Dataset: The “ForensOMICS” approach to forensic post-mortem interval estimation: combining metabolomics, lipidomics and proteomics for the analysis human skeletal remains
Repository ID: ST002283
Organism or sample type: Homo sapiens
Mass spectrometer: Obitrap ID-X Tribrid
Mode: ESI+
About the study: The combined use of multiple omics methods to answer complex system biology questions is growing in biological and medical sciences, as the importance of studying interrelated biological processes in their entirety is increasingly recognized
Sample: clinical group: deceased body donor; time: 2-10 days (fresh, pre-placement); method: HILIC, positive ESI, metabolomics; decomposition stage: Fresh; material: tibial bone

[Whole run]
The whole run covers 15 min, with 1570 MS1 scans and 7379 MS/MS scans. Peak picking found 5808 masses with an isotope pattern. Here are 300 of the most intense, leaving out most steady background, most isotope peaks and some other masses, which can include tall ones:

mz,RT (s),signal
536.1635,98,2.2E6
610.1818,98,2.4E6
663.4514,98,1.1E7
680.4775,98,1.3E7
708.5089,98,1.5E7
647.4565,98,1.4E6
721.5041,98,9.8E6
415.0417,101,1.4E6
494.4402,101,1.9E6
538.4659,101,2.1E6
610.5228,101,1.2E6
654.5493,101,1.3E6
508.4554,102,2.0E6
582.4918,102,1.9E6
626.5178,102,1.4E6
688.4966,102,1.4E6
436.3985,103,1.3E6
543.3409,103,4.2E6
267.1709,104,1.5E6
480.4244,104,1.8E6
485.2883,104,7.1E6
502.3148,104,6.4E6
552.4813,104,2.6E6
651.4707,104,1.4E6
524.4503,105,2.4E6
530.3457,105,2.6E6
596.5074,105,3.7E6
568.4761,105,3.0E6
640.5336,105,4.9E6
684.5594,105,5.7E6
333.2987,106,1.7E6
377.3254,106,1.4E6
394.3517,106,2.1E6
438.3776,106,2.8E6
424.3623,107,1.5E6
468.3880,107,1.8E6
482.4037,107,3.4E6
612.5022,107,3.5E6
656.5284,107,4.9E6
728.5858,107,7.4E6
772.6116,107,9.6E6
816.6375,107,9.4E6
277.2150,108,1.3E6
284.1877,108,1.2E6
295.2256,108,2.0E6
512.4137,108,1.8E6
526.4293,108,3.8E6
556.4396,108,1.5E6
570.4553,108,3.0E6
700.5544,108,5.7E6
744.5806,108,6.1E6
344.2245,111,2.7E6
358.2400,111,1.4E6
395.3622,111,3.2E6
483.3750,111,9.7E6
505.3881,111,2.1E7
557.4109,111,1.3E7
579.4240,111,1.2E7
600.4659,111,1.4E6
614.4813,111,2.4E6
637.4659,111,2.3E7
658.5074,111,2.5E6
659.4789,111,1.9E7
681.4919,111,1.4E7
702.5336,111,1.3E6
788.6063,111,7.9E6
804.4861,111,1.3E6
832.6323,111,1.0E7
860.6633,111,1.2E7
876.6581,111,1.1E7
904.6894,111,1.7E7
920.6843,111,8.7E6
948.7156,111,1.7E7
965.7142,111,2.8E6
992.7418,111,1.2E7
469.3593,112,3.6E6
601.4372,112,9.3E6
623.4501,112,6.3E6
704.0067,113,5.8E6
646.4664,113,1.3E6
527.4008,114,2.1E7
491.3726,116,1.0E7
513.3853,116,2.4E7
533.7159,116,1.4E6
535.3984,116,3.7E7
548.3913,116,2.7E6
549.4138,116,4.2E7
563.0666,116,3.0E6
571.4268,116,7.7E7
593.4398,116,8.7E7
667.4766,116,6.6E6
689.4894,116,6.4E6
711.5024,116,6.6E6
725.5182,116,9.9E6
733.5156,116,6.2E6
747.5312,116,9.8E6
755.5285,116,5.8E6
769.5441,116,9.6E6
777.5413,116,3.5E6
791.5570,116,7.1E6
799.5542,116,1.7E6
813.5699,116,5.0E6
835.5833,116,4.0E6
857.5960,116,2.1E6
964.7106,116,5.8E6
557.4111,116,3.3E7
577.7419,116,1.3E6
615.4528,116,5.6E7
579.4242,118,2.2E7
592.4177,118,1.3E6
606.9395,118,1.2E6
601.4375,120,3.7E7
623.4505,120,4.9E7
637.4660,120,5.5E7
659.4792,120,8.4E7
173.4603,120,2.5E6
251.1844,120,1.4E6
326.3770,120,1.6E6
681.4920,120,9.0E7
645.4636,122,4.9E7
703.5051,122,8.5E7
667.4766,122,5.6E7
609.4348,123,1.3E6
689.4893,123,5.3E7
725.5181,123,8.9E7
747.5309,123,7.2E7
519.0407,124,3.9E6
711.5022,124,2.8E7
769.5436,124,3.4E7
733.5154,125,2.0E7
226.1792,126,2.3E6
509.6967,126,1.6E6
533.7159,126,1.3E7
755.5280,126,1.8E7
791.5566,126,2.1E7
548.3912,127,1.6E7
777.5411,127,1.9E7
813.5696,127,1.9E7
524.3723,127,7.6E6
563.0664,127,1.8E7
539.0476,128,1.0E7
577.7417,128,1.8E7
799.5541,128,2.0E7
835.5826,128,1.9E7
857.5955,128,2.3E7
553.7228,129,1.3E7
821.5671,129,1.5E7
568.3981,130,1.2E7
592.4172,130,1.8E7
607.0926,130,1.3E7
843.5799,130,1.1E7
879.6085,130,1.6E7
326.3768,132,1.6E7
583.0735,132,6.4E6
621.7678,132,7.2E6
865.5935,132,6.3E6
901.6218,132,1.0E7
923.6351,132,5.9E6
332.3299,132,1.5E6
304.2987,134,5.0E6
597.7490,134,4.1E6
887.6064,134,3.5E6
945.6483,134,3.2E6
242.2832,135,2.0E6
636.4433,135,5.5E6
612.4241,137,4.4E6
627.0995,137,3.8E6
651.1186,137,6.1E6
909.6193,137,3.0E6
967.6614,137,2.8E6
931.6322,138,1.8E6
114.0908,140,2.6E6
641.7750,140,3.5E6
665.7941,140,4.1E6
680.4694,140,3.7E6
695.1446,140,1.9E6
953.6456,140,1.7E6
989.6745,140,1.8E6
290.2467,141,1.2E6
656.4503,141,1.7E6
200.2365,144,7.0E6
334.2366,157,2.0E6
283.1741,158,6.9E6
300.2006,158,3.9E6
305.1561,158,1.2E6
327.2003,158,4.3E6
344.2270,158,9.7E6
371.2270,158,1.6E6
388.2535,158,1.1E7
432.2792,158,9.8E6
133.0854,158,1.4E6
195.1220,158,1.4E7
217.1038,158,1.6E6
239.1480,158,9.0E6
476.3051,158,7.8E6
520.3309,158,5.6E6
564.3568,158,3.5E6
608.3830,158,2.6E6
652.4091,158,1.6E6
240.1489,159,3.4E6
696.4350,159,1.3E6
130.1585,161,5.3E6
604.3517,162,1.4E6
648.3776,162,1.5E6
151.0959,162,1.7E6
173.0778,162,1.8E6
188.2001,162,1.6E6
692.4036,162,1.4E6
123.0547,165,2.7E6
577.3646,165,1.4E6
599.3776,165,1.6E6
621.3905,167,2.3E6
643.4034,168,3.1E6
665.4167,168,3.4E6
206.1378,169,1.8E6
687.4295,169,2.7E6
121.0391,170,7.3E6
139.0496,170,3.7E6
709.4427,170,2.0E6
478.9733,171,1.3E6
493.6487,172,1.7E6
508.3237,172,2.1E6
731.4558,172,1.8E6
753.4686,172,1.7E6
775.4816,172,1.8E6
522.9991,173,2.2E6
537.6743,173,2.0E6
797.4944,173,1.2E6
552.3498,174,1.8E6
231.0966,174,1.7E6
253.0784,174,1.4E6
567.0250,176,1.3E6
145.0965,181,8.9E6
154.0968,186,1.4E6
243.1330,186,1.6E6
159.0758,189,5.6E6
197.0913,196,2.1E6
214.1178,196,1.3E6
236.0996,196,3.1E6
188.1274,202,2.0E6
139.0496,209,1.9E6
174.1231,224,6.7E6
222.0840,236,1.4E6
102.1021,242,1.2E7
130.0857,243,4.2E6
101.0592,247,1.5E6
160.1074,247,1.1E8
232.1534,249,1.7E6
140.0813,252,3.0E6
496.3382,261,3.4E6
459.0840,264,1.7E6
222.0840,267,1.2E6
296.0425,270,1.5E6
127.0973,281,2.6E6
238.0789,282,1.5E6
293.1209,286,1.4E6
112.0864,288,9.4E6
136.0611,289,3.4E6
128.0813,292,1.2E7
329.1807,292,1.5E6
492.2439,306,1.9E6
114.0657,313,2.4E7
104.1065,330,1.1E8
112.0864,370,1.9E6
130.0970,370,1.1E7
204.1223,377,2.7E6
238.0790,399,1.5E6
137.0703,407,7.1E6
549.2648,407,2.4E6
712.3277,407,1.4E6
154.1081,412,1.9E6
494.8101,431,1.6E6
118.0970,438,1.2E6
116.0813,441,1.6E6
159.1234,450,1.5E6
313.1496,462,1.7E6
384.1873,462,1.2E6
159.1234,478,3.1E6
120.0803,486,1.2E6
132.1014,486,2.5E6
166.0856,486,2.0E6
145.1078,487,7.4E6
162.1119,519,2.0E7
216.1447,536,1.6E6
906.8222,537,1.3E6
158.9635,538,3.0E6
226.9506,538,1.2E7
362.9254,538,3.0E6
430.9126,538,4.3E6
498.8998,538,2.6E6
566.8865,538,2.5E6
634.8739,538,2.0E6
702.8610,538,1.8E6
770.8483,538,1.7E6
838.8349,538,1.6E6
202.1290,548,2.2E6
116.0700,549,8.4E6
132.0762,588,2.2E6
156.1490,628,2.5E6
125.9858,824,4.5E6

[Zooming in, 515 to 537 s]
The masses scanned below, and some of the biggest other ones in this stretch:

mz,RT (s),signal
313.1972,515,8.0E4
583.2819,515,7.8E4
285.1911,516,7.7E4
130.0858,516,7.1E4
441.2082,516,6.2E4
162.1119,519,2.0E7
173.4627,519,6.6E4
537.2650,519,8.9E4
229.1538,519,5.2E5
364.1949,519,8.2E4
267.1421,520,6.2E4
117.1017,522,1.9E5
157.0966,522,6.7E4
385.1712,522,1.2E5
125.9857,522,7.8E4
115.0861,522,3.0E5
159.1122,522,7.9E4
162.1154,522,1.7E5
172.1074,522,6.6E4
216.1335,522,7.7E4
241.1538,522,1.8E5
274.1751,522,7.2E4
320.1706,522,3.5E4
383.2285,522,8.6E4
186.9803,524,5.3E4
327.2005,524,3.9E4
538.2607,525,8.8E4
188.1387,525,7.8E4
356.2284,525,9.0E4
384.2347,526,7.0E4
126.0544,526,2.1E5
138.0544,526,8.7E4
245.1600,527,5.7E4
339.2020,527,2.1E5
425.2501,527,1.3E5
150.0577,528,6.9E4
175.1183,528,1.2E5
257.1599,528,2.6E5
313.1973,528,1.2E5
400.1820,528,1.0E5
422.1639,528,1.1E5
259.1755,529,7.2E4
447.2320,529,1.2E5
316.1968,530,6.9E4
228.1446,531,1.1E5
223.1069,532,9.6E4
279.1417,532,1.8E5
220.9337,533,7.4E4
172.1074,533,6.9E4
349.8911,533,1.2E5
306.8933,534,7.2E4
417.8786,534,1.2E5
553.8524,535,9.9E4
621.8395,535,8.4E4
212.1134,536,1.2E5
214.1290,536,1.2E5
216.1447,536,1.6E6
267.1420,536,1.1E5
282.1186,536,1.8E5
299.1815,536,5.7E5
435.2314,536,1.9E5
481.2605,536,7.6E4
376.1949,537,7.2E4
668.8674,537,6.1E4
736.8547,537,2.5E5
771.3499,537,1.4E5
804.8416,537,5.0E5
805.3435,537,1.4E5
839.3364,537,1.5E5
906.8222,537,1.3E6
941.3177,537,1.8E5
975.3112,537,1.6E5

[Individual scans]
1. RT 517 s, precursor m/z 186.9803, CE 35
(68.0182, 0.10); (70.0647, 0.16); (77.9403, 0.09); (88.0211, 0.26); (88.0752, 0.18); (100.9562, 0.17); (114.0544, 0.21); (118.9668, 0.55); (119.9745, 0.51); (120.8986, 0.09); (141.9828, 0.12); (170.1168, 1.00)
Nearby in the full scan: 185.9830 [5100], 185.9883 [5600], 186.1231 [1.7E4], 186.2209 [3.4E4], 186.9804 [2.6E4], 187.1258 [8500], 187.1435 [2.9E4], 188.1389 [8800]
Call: Likely inorganic or metal-containing ion. A better scan would help confirm this. The spectrum may be mixed.

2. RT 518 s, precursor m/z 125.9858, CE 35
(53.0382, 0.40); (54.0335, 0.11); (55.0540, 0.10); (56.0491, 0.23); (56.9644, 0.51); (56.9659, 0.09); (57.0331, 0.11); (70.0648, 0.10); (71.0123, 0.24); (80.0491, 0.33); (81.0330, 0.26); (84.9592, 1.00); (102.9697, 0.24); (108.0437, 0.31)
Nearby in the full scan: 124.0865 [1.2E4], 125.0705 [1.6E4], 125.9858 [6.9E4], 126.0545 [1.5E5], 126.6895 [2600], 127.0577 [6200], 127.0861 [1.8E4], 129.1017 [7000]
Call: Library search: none. No formula scored well. The spectrum may be mixed.

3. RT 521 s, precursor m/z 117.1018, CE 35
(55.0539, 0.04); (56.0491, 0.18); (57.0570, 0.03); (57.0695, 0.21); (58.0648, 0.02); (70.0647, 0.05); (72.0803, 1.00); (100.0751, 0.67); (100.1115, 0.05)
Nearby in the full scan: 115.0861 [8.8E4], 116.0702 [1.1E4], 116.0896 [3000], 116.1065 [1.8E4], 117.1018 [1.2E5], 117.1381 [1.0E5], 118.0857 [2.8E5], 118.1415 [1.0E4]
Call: Assigned product ions: 100.0751 C5H10NO+, 72.0803 C4H10N+, 57.0695 C4H9+. Composition C5H13N2O+; not identified further.
Possible structures for C5H12N2O [M+H]+ (probability): N-(4-aminobutyl)formamide, NCCCCNC=O (in silico) 13% | not listed 87%

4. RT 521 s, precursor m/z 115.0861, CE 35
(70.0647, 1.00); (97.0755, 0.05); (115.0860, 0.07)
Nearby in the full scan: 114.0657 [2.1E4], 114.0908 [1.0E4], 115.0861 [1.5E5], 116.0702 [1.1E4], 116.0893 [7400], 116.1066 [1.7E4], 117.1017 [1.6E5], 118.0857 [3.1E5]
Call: Peaks explained: 97.0755 C5H9N2+, 70.0647 C4H8N+. Composition C5H11N2O+; not identified further. Class: Carboxylic acids and derivatives.

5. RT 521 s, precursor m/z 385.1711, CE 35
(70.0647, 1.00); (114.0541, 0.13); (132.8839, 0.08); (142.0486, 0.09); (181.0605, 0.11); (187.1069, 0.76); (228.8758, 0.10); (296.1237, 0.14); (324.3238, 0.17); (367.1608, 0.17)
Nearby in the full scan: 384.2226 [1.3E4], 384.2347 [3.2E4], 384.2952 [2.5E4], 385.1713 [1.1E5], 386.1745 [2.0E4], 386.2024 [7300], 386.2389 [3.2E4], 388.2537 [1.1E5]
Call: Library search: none. No formula scored well. Neutral losses: H2O to 367.1608.

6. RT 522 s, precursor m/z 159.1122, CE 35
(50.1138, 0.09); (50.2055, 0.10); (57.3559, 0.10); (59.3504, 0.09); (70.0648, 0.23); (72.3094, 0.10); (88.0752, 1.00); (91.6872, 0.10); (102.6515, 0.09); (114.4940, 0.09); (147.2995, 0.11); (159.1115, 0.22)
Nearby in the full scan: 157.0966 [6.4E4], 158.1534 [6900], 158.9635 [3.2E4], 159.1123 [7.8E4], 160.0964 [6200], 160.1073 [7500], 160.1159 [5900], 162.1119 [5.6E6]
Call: Fragments: 88.0752 C4H10NO+, 70.0648 C4H8N+. C7H15N2O2+; most likely C7H14N2O2 as [M+H]+. No structure assigned.

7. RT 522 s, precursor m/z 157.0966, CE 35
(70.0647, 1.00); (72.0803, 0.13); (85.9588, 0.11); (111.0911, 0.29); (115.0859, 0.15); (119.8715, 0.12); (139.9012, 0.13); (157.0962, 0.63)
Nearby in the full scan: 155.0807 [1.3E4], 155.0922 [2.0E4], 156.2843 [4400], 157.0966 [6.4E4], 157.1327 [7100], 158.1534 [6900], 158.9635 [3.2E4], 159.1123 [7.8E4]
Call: Assigned product ions: 115.0859 C5H11N2O+, 111.0911 C6H11N2+, 70.0647 C4H8N+. C7H13N2O2+; most likely C7H12N2O2 as [M+H]+. No structure assigned. Class: Carboxylic acids and derivatives.
Possible structures for C7H12N2O2 [M+H]+ (probability): 4-Homoectoine, CC1=NCCCC(C(=O)O)N1 17% | not listed 83%

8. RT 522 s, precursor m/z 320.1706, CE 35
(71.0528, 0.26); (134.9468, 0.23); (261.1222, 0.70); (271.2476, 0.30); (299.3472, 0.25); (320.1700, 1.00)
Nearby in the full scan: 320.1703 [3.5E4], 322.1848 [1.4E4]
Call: Composition C15H22N5O3+; not identified further. A better scan would help confirm this.

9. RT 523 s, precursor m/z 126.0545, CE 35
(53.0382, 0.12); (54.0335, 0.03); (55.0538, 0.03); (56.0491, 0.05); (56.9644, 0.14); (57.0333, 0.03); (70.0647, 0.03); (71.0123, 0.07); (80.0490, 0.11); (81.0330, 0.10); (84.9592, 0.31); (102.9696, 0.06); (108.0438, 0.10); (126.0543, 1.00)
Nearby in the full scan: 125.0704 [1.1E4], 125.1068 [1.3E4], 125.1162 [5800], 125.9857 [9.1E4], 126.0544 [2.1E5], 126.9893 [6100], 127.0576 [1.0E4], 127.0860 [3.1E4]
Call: Assigned product ions: 108.0438 C6H6NO+, 81.0330 C5H5O+, 80.0490 C5H6N+, 71.0123 C3H3O2+, 56.0491 C3H6N+, 53.0382 C4H5+. Composition C6H8NO2+; not identified further. Possibly formed in the source.

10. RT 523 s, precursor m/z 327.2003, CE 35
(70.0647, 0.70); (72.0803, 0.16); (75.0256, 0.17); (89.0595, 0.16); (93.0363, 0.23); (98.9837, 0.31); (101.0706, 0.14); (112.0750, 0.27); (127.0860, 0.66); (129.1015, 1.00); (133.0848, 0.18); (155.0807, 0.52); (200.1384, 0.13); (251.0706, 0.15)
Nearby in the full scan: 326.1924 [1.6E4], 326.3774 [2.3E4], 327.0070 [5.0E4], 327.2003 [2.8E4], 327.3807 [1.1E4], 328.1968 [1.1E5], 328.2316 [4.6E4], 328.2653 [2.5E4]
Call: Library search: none. No formula scored well. The spectrum may be mixed.

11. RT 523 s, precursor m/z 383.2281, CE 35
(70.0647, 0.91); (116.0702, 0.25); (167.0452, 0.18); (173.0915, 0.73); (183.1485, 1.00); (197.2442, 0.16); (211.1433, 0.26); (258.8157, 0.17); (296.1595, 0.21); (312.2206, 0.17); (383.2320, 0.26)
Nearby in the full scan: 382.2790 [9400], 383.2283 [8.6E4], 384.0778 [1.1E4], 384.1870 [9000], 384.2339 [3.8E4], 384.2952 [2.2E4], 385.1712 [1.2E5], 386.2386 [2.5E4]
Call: Assigned ions: 183.1485 C10H19N2O+, 173.0915 C7H13N2O3+, 70.0647 C4H8N+. C18H31N4O5+; most likely C18H30N4O5 as [M+H]+. No structure assigned. Class: Polypeptides.
Possible structures for C18H30N4O5 [M+H]+ (probability): CCC(C)C(NC(=O)C1CCCN1)C(=O)NCC(=O)N1CCCC1C(=O)O (in silico) 7% | CC(C)CC(NC(=O)C1CCCN1)C(=O)NCC(=O)N1CCCC1C(=O)O (in silico) 6% | not listed 87%

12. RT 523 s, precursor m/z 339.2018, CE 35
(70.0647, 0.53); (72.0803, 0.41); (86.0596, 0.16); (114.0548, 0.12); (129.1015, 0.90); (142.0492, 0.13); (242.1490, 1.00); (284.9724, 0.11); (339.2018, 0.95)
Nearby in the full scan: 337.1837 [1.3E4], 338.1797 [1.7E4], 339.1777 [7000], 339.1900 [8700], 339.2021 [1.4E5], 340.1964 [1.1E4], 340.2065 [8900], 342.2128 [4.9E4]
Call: Assigned product ions: 242.1490 C11H20N3O3+, 129.1015 C6H13N2O+, 70.0647 C4H8N+. C16H27N4O4+; most likely C16H26N4O4 as [M+H]+. No structure assigned. Class: Carboxylic acids and derivatives.

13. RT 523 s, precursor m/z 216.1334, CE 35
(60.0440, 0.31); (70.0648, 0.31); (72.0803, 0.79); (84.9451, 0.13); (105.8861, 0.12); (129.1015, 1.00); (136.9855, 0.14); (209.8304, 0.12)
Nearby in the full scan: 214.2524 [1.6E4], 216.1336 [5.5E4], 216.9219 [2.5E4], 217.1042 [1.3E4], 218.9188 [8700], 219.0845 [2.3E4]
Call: C9H18N3O3+; most likely C9H17N3O3 as [M+H]+. No structure assigned. Class: Carboxylic acids and derivatives.

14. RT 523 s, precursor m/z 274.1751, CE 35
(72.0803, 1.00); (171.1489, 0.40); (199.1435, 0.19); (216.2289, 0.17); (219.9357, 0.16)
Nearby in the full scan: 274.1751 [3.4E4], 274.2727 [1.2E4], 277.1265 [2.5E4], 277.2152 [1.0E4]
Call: Assigned product ions: 199.1435 C10H19N2O2+, 171.1489 C9H19N2O+, 72.0803 C4H10N+. Composition C12H24N3O4+; not identified further.
Possible structures for C12H23N3O4 [M+H]+ (probability): Val-Val-Gly, CC(C)C(N)C(=O)NC(C(=O)NCC(=O)O)C(C)C 16% | CCCC(N)C(=O)NC(C(=O)NCC(=O)O)C(C)C (in silico) 10% | not listed 74%

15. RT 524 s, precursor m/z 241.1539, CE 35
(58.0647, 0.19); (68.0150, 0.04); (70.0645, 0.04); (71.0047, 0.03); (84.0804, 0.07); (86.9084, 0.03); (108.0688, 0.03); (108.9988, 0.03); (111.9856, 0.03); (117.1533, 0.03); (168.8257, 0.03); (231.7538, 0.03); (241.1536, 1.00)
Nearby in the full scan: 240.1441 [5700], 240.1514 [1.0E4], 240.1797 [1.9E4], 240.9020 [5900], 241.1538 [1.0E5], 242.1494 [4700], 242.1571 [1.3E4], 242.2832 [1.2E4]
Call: Assigned ions: 84.0804 C5H10N+, 70.0645 C4H8N+, 58.0647 C3H8N+. Best ion formula, uncertain: C12H21N2O3+.

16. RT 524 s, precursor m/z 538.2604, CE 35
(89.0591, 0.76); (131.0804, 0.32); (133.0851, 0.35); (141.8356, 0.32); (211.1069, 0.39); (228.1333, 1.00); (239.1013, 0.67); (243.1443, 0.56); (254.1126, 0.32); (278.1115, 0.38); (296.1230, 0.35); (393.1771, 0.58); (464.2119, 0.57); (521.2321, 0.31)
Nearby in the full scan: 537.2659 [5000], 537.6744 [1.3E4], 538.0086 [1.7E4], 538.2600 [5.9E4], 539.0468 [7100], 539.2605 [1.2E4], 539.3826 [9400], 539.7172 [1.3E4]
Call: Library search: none. No formula scored well. Neutral losses: NH3 to 521.2321.

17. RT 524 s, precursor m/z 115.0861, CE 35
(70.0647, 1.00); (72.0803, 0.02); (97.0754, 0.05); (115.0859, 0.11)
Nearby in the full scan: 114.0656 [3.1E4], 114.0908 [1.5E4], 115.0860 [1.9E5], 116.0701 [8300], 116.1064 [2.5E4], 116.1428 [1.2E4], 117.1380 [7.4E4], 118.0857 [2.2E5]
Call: Peaks explained: 97.0754 C5H9N2+, 70.0647 C4H8N+. Composition C5H11N2O+; not identified further. Class: Carboxylic acids and derivatives.
Possible structures (probability): 3-aminopiperidin-2-one, NC1CCCNC1=O as [M+H]+ 34% | Ornithine, NCCCC(N)C(=O)O as [M+H-H2O]+ 28% | prolinamide, NC(=O)C1CCCN1 as [M+H]+ 7% | not listed 31%

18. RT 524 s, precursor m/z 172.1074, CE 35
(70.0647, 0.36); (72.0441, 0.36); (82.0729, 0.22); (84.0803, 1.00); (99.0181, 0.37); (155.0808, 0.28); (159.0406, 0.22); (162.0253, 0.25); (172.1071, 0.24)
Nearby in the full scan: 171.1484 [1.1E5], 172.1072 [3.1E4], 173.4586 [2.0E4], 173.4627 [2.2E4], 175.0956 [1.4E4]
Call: Fragments: 99.0181 C3H3N2O2+, 84.0803 C5H10N+. C7H14N3O2+; most likely C7H13N3O2 as [M+H]+. No structure assigned.
Possible structures for C7H13N3O2 [M+H]+ (probability): 5-(4-aminobutyl)imidazolidine-2,4-dione, NCCCCC1NC(=O)NC1=O 17% | not listed 83%

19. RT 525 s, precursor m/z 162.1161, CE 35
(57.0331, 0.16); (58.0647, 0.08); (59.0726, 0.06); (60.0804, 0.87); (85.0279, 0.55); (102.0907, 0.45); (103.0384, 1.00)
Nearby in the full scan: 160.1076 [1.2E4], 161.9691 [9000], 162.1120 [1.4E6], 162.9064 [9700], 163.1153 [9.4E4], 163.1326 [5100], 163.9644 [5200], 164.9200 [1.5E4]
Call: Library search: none. No formula scored well. The spectrum may be mixed.

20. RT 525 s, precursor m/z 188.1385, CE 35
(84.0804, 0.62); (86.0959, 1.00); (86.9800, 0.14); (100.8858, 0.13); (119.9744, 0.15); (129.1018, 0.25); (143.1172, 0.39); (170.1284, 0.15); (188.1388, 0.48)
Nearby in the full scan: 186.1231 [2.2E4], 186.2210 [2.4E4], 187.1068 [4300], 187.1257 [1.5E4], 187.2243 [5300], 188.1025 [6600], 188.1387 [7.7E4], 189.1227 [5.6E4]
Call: Peaks explained: 86.0959 C5H12N+, 84.0804 C5H10N+. C8H18N3O2+; most likely C8H17N3O2 as [M+H]+. No structure assigned. Class: Carboxylic acids and derivatives.
Possible structures for C8H17N3O2 [M+H]+ (probability): NCCCCCNC(=O)CNC=O (in silico) 8% | 2-amino-N-(5-formamidopentyl)acetamide, NCC(=O)NCCCCCNC=O 7% | not listed 85%

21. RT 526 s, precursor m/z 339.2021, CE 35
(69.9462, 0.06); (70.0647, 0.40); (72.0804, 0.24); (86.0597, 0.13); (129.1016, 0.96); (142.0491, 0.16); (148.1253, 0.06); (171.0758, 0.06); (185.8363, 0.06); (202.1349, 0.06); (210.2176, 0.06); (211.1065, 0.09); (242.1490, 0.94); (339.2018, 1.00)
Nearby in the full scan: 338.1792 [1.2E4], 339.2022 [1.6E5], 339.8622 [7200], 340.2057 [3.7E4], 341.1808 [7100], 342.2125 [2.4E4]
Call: Fragment formulas: 242.1490 C11H20N3O3+, 142.0491 C6H8NO3+, 129.1016 C6H13N2O+, 86.0597 C4H8NO+, 72.0804 C4H10N+, 70.0647 C4H8N+. C16H27N4O4+; most likely C16H26N4O4 as [M+H]+. No structure assigned. Class: Carboxylic acids and derivatives.

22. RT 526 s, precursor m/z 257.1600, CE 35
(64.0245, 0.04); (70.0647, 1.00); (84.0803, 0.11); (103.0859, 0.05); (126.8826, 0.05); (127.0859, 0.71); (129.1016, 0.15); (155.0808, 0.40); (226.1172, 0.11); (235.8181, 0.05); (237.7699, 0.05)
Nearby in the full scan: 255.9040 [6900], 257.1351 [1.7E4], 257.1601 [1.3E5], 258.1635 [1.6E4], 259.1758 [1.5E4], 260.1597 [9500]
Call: Assigned product ions: 127.0859 C6H11N2O+, 70.0647 C4H8N+. C11H21N4O3+; most likely C11H20N4O3 as [M+H]+. No structure assigned.
Possible structures for C11H20N4O3 [M+H]+ (probability): CNC(=O)C(C)NC(=O)C1CCCN1C(=O)CN (in silico) 10% | not listed 90%

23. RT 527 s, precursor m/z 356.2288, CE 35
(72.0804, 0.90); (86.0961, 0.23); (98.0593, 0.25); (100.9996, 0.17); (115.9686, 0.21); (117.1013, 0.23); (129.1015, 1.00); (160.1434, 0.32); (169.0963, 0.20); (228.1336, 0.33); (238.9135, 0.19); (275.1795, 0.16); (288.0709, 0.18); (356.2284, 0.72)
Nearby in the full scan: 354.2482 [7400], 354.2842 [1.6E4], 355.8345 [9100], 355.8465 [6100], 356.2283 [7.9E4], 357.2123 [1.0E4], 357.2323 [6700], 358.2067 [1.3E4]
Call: Best ion formula, uncertain: C16H30N5O4+. Another ion of the same compound would help confirm this.

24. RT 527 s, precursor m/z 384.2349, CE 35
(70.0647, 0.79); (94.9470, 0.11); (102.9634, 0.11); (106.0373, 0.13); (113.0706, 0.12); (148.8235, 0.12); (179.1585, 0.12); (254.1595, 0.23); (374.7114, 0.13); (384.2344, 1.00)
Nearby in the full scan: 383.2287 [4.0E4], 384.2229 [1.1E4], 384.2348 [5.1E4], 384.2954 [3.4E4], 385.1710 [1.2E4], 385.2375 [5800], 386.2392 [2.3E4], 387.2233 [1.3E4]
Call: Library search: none. No formula scored well.

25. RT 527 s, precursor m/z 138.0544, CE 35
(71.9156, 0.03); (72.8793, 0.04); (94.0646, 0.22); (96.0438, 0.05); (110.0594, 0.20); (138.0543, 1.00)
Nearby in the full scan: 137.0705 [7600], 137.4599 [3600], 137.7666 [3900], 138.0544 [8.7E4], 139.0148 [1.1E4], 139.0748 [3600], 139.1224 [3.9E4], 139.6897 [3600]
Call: Fragment formulas: 110.0594 C6H8NO+, 96.0438 C5H6NO+, 94.0646 C6H8N+. Composition C7H8NO2+; not identified further.

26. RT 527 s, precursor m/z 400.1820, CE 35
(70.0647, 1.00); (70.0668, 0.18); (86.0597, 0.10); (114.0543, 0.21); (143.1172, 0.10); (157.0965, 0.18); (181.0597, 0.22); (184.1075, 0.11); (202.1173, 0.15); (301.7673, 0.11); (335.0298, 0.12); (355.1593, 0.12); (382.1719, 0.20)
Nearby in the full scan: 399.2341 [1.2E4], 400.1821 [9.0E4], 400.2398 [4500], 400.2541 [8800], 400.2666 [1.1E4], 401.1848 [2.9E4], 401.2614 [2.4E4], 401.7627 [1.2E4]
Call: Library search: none. No formula scored well. Neutral losses: H2O to 382.1719, CH3NO to 355.1593.

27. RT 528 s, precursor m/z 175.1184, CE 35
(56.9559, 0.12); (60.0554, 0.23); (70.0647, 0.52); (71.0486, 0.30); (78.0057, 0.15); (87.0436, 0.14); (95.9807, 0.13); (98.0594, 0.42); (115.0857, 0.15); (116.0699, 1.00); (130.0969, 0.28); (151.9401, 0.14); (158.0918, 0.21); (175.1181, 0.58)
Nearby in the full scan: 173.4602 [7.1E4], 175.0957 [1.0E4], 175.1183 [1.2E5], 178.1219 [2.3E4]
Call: Peaks explained: 116.0699 C5H10NO2+, 70.0647 C4H8N+. Tentative: Arginine (C6H14N4O2, [M+H]+), C(=N)(N)NCCCC(N)C(=O)O, or a close isomer. (Organic acids and derivatives / Carboxylic acids and derivatives)

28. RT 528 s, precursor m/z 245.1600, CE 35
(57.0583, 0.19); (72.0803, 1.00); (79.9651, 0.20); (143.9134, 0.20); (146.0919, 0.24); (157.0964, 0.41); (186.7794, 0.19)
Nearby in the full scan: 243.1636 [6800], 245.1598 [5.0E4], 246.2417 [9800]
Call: Assigned product ions: 157.0964 C7H13N2O2+, 72.0803 C4H10N+. Best ion formula, uncertain: C10H21N4O3+. Class: Carboxylic acids and derivatives.
Possible structures for C10H20N4O3 [M+H]+ (probability): CCCC(N)C(=O)NCC(=O)NC(C)C(N)=O (in silico) 14% | not listed 86%

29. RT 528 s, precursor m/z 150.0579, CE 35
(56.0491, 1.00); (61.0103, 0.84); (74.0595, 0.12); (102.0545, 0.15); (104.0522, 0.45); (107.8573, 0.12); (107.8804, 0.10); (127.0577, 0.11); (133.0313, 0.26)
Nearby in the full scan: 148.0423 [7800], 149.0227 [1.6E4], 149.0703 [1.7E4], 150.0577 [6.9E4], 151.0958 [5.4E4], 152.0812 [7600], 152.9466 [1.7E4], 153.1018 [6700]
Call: The precursor loses CH2O2 (formic acid (or H2O + CO)) to 104.0522. [M+H]+, C5H11NO2S, CSCCC(N)C(=O)O, Methionine [level 2]. (Organic acids and derivatives / Carboxylic acids and derivatives)

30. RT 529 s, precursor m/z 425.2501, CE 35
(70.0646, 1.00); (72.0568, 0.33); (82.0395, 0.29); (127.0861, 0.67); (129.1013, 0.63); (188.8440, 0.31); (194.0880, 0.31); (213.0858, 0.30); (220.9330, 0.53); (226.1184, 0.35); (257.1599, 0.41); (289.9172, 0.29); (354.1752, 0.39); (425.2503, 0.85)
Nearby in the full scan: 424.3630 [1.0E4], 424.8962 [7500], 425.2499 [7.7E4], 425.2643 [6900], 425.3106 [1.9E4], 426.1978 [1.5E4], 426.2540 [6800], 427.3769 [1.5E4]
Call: C19H33N6O5+; most likely C19H32N6O5 as [M+H]+. No structure assigned. A better scan would help confirm this.

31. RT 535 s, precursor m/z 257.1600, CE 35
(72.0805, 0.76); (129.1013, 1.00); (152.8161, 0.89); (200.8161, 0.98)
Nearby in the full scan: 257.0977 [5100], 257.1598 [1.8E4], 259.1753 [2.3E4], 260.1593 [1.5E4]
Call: Composition C11H21N4O3+; not identified further. A better scan would help confirm this. Much of the strong signal is not assigned to this ion.

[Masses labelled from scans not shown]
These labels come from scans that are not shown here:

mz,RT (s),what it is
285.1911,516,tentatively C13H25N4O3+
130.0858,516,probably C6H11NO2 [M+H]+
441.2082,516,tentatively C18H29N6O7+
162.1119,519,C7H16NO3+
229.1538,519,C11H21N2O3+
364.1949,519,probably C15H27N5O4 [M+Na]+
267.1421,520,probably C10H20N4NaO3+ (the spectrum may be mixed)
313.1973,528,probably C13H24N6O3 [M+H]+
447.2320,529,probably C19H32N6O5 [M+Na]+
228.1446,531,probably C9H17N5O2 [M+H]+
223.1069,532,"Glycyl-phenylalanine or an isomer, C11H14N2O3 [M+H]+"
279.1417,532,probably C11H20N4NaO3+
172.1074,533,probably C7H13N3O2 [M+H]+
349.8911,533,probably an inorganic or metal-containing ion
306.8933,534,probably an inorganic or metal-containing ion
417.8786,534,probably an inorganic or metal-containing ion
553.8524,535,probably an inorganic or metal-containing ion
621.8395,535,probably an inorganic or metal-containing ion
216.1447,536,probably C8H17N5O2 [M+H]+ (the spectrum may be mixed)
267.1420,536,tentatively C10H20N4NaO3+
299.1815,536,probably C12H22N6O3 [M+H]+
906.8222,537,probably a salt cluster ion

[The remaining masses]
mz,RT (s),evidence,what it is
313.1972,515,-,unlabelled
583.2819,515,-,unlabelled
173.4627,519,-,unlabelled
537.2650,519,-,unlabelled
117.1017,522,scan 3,C5H13N2O+
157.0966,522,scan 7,probably C7H12N2O2 [M+H]+
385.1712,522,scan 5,unlabelled
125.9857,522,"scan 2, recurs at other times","unlabelled (perhaps background, or a peak's tail)"
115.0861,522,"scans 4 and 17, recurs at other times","C5H11N2O+ (perhaps background, or a peak's tail)"
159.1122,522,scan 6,probably C7H14N2O2 [M+H]+
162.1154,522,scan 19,unlabelled
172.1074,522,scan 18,probably C7H13N3O2 [M+H]+
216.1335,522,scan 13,probably C9H17N3O3 [M+H]+
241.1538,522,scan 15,tentatively C12H21N2O3+
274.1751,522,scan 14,C12H24N3O4+
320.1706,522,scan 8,probably C15H22N5O3+
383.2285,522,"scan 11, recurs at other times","probably C18H30N4O5 [M+H]+ (perhaps background, or a peak's tail)"
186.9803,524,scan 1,probably an inorganic or metal-containing ion
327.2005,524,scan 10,unlabelled
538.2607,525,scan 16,unlabelled
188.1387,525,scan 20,probably C8H17N3O2 [M+H]+
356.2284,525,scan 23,tentatively C16H30N5O4+
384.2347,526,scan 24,unlabelled
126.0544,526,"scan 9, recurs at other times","C6H8NO2+ (perhaps background, or a peak's tail)"
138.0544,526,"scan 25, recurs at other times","C7H8NO2+ (perhaps background, or a peak's tail)"
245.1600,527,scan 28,tentatively C10H21N4O3+
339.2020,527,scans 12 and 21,probably C16H26N4O4 [M+H]+
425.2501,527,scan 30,probably C19H32N6O5 [M+H]+
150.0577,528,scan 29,"putatively Methionine, C5H11NO2S [M+H]+"
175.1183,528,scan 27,"tentatively Arginine or an isomer, C6H14N4O2 [M+H]+"
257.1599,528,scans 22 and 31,probably C11H20N4O3 [M+H]+
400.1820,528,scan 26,unlabelled
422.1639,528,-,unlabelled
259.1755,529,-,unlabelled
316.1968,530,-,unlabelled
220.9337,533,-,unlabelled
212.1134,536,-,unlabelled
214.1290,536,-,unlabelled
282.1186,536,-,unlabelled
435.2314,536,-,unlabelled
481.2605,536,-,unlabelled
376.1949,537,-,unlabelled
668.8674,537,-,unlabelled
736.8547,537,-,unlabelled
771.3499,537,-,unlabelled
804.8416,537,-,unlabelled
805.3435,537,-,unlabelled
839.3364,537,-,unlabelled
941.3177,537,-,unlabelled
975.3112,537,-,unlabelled